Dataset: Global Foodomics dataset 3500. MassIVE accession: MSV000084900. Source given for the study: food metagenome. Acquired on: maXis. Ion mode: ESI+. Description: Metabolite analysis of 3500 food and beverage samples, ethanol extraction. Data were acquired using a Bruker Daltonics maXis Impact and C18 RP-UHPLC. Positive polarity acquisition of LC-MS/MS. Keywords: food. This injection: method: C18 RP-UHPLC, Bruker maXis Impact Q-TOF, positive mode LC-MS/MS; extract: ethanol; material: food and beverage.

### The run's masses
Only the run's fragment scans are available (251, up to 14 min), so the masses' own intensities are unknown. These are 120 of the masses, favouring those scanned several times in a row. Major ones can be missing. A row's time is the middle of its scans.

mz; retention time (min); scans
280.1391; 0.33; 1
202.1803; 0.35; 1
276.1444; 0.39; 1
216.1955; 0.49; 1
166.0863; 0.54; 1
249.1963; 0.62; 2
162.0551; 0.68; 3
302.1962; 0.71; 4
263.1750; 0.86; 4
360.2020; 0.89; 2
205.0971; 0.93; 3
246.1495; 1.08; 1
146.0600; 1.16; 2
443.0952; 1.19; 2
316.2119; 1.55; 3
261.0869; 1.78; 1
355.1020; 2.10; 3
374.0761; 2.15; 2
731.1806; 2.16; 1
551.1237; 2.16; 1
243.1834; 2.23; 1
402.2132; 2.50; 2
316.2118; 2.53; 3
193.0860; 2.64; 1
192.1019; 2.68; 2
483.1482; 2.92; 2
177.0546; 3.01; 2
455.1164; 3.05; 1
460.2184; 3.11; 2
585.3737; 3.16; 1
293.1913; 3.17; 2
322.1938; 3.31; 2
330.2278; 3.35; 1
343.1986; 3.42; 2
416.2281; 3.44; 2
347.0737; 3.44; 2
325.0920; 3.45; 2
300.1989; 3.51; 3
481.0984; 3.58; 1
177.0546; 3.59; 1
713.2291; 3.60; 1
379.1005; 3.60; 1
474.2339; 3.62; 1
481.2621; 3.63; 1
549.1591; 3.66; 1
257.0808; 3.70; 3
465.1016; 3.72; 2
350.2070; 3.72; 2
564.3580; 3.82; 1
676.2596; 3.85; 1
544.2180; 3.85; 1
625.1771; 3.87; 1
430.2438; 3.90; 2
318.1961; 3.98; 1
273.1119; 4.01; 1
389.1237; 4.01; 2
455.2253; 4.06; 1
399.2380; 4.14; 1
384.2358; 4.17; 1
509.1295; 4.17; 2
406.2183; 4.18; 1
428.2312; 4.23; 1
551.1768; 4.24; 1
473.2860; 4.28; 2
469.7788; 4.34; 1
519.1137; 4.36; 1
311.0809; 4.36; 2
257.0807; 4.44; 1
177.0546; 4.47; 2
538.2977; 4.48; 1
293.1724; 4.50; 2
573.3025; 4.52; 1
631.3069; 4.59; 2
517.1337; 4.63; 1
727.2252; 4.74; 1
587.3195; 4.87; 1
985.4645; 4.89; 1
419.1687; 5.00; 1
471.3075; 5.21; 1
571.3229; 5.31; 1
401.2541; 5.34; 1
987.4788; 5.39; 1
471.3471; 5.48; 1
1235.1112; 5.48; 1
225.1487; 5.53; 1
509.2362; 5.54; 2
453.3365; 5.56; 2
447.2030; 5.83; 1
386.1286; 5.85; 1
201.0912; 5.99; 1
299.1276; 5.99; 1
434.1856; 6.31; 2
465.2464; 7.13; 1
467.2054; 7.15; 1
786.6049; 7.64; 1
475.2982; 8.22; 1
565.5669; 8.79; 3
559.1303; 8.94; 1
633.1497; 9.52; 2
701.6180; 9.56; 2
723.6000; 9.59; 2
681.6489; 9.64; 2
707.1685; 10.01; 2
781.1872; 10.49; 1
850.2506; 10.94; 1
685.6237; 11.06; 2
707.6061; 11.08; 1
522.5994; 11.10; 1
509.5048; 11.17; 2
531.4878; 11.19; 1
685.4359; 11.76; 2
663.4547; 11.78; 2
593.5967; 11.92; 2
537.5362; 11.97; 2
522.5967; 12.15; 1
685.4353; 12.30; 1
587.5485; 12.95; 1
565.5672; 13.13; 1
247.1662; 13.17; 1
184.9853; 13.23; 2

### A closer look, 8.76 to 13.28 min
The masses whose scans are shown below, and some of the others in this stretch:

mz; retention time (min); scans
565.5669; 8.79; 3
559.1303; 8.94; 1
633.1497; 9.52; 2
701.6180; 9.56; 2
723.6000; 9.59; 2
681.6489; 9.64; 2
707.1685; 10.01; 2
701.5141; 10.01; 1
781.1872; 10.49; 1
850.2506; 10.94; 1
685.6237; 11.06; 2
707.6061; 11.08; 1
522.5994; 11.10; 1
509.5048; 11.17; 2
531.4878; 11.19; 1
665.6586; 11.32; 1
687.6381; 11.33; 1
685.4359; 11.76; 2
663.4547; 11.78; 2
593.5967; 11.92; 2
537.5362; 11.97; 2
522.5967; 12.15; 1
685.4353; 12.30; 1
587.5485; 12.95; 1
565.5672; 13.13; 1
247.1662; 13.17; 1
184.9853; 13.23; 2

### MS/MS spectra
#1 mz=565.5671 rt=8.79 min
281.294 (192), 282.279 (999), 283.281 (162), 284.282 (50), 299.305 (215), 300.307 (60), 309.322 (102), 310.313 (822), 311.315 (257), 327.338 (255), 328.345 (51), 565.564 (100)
Composition C36H73N2O2+; not identified further. This scan alone may not settle the call.

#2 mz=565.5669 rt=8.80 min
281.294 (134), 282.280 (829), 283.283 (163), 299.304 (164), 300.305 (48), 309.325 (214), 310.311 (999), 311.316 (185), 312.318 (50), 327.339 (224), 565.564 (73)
Likely N-[2-(hexadecanoylamino)ethyl]octadecanamide, CCCCCCCCCCCCCCCCCC(=O)NCCNC(=O)CCCCCCCCCCCCCCC or a close isomer (C36H72N2O2, [M+H]+). (p = 0.73). Class: Fatty Acyls. This scan alone may not settle the call.
Peak assignments:
282.280 C18H36NO+
310.311 C20H40NO+
327.339 C20H43N2O+
565.564 precursor

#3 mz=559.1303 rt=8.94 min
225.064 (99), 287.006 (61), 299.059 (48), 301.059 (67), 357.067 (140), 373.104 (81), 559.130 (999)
Reads as siloxane background ion. This scan alone may not settle the call. (p = 0.93)

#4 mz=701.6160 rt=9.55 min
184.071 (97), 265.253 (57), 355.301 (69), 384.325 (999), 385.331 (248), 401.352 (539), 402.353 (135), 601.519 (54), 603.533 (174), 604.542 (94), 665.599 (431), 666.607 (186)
Best ion formula, uncertain: C44H81N2O4+. (p = 0.67). Class: Fatty Acyls.
Chance of each structure for C44H80N2O4 [M+H]+:
CCCCCCC(O)CCCCCCCCCCC(=O)NCc1cccc(CNC(=O)CCCCCCCCCCC(O)CCCCCC)c1, p=28%
CCCCCCC(O)CCCCCCCCCCC(=O)NCc1ccc(CNC(=O)CCCCCCCCCCC(O)CCCCCC)cc1, p=17%
CCCCCCCC(O)CCCCCCCCCC(=O)NCc1cccc(CNC(=O)CCCCCCCCCC(O)CCCCCCC)c1, p=3%
something else, p=52%
Peak assignments:
265.253 C18H33O+
355.301 C25H39O+
401.352 C26H45N2O+
601.519 C39H69O4+
665.599 C44H77N2O2+ (2 H2O lost)
666.607 C44H78N2O2+•

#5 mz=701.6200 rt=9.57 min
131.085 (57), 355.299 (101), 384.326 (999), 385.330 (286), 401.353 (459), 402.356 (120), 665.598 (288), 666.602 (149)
Best ion formula, uncertain: C44H81N2O4+. (p = 0.67). Class: Fatty Acyls.
Chance of each structure for C44H80N2O4 [M+H]+:
CCCCCCC(O)CCCCCCCCCCC(=O)NCc1cccc(CNC(=O)CCCCCCCCCCC(O)CCCCCC)c1, p=28%
CCCCCCC(O)CCCCCCCCCCC(=O)NCc1ccc(CNC(=O)CCCCCCCCCCC(O)CCCCCC)cc1, p=17%
CCCCCCCC(O)CCCCCCCCCC(=O)NCc1cccc(CNC(=O)CCCCCCCCCC(O)CCCCCCC)c1, p=3%
something else, p=52%
Peak assignments:
131.085 C10H11+
355.299 C25H39O+
384.326 C26H42NO+
401.353 C26H45N2O+
665.598 C44H77N2O2+ (2 H2O lost)

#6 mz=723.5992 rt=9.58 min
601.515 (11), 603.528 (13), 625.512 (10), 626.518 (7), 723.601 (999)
Best ion formula, uncertain: C44H80N2NaO4+. This ion alone may not settle the call.

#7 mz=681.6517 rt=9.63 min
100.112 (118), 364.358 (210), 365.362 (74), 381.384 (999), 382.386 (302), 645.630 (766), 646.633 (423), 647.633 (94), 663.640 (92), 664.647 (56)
Tentatively CCCCCCC(O)CCCCCCCCCCC(=O)NCCCCCCNC(=O)CCCCCCCCCCC(O)CCCCCC or a related isomer (C42H84N2O4, [M+H]+). (p = 0.51). Class: Fatty Acyls.
Peak assignments:
100.112 C6H14N+
364.358 C24H46NO+
381.384 C24H49N2O+
645.630 C42H81N2O2+ (2 H2O lost)
663.640 C42H83N2O3+ (H2O lost)

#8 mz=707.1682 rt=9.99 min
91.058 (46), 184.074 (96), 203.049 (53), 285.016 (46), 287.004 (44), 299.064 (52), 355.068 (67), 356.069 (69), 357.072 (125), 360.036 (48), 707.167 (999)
Reads as siloxane background ion. This scan alone may not settle the call. (p = 0.93)

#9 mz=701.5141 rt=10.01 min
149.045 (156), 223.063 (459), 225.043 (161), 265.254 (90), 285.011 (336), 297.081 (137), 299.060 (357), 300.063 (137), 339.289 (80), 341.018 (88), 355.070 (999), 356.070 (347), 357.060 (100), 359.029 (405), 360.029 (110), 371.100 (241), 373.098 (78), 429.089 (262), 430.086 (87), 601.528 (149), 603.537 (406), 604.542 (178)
Reads as siloxane background ion. (p = 0.95)

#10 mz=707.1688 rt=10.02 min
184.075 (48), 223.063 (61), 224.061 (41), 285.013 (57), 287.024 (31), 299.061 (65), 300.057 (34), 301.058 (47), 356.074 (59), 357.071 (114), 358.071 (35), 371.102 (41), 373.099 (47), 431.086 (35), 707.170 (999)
Reads as siloxane background ion. This scan alone may not settle the call. (p = 0.93)

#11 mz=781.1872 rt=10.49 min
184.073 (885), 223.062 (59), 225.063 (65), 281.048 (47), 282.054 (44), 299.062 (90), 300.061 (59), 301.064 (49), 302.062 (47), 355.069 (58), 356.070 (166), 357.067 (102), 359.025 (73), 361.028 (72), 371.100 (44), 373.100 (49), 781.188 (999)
Reads as siloxane background ion. This scan alone may not settle the call. (p = 0.93)

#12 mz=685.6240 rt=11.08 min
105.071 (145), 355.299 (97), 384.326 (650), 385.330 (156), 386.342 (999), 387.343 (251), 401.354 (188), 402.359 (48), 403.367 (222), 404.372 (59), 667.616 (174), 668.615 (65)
Best ion formula, uncertain: C44H81N2O3+. (p = 0.59).
Chance of each structure for C44H80N2O3 [M+H]+:
CCCCCCCCCCCCCCCCCC(=O)NCc1cccc(CNC(=O)CCCCCCCCCCC(O)CCCCCC)c1, p=26%
something else, p=74%
Peak assignments:
105.071 C8H9+
355.299 C25H39O+
384.326 C26H42NO+
386.342 C26H44NO+
401.354 C26H45N2O+
667.616 C44H79N2O2+ (H2O lost)

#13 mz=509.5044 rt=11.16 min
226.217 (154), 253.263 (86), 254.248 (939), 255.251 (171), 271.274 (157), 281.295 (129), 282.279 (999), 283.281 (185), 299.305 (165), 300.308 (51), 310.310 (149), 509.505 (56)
Tentatively N-[2-(tetradecanoylamino)ethyl]hexadecanamide, CCCCCCCCCCCCCCCC(=O)NCCNC(=O)CCCCCCCCCCCCC or a related isomer (C32H64N2O2, [M+H]+). (p = 0.50). Class: Fatty Acyls.
Peak assignments:
226.217 C14H28NO+
254.248 C16H32NO+
271.274 C16H35N2O+
281.295 C18H37N2+
282.279 C18H36NO+
299.305 C18H39N2O+
310.310 C20H40NO+
509.505 precursor

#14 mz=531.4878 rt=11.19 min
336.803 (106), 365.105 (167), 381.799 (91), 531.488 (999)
Appears at about the same time as scan 13, and together they fit one molecule, C32H64N2O2, as [M+H]+ there and [M+Na]+ here. That would make the ion C32H64N2NaO2+.

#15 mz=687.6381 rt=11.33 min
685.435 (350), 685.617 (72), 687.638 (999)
Composition C42H84N2NaO3+; not identified further. This ion alone may not settle the call.

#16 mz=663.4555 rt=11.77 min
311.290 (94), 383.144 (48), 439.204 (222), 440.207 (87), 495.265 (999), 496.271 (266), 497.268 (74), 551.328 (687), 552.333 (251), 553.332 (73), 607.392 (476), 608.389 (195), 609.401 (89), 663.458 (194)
Neutral formula C42H63O4P ([M+H]+); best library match Tris(2,4-di-tert-butylphenyl)phosphate, SMILES CC(C)(C)c1ccc(OP(=O)(Oc2ccc(C(C)(C)C)cc2C(C)(C)C)Oc2ccc(C(C)(C)C)cc2C(C)(C)C)c(C(C)(C)C)c1. Compound class: Organic phosphoric acids and derivatives.
Peak assignments:
439.204 C26H32O4P+
495.265 C30H40O4P+
607.392 C38H56O4P+ (C4H8 lost)
663.458 precursor

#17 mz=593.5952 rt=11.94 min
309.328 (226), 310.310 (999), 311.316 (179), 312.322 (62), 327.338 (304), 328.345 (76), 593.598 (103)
Composition C38H77N2O2+; not identified further.

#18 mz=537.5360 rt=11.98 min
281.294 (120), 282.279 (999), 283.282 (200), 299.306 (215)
Tentatively N-[2-(hexadecanoylamino)ethyl]hexadecanamide, CCCCCCCCCCCCCCCC(=O)NCCNC(=O)CCCCCCCCCCCCCCC or a related isomer (C34H68N2O2, [M+H]+). (p = 0.68). Class: Fatty Acyls.
Peak assignments:
282.279 C18H36NO+
299.306 C18H39N2O+

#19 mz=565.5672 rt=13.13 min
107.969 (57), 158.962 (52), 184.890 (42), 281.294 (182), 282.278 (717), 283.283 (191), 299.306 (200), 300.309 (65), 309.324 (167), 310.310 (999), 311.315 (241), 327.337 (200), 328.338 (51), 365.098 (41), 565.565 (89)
Composition C36H73N2O2+; not identified further. This scan alone may not settle the call.

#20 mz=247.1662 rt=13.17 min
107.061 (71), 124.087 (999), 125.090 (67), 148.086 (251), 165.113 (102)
Best ion formula, uncertain: C12H19N6+. This ion alone may not settle the call. (p = 0.84).
Peak assignments:
107.061 C6H7N2+
124.087 C6H10N3+
165.113 C8H13N4+ (C4H6N2 lost)

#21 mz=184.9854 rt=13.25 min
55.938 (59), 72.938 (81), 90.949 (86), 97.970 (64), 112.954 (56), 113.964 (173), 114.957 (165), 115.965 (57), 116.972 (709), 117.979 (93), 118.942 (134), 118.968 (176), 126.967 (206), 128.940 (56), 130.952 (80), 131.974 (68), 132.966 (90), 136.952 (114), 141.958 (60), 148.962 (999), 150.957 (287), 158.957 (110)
Reads as inorganic or metal-containing ion. (p = 0.80)

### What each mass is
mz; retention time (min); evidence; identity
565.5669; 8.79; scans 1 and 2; likely N-[2-(hexadecanoylamino)ethyl]octadecanamide or an isomer, C36H72N2O2 [M+H]+, usually a lab contaminant
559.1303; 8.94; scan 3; probably a siloxane background ion
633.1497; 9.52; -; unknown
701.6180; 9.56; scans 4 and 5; tentatively C44H81N2O4+
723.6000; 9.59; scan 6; tentatively C44H80N2NaO4+
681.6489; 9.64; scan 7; tentatively CCCCCCC(O)CCCCCCCCCCC(=O)NCCCCCCNC(=O)CCCCCCCCCCC(O)CCCCCC or an isomer, C42H84N2O4 [M+H]+, usually a lab contaminant
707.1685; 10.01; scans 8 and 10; probably a siloxane background ion
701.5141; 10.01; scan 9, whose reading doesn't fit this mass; unknown
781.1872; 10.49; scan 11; probably a siloxane background ion
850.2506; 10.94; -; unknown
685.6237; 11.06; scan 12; tentatively C44H81N2O3+
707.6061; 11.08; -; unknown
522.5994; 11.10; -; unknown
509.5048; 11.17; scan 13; tentatively N-[2-(tetradecanoylamino)ethyl]hexadecanamide or an isomer, C32H64N2O2 [M+H]+, usually a lab contaminant
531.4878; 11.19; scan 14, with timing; probably [M+Na]+ of the molecule that gives 509.5048 (C32H64N2O2), usually a lab contaminant
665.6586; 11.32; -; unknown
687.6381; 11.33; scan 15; probably C42H84N2NaO3+
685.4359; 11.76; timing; probably [M+Na]+ of the molecule that gives 663.4547 (putatively Tris(2,4-di-tert-butylphenyl)phosphate), usually a lab contaminant
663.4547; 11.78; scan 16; putatively Tris(2,4-di-tert-butylphenyl)phosphate, C42H63O4P [M+H]+, usually a lab contaminant
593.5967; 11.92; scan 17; probably C38H77N2O2+
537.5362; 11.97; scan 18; tentatively N-[2-(hexadecanoylamino)ethyl]hexadecanamide or an isomer, C34H68N2O2 [M+H]+, usually a lab contaminant
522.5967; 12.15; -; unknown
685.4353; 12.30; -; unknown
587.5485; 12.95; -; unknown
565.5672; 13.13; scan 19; probably C36H73N2O2+
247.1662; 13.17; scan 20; tentatively C12H19N6+
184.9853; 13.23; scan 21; probably an inorganic or metal-containing ion

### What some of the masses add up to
- At 11.17 min, 2 masses probably come from one molecule, tentatively N-[2-(tetradecanoylamino)ethyl]hexadecanamide or an isomer (C32H64N2O2), usually a lab contaminant: 509.5048 [M+H]+ and 531.4878 [M+Na]+.
- At 11.78 min, 2 masses probably come from one molecule, putatively Tris(2,4-di-tert-butylphenyl)phosphate (C42H63O4P), usually a lab contaminant: 663.4547 [M+H]+ and 685.4359 [M+Na]+.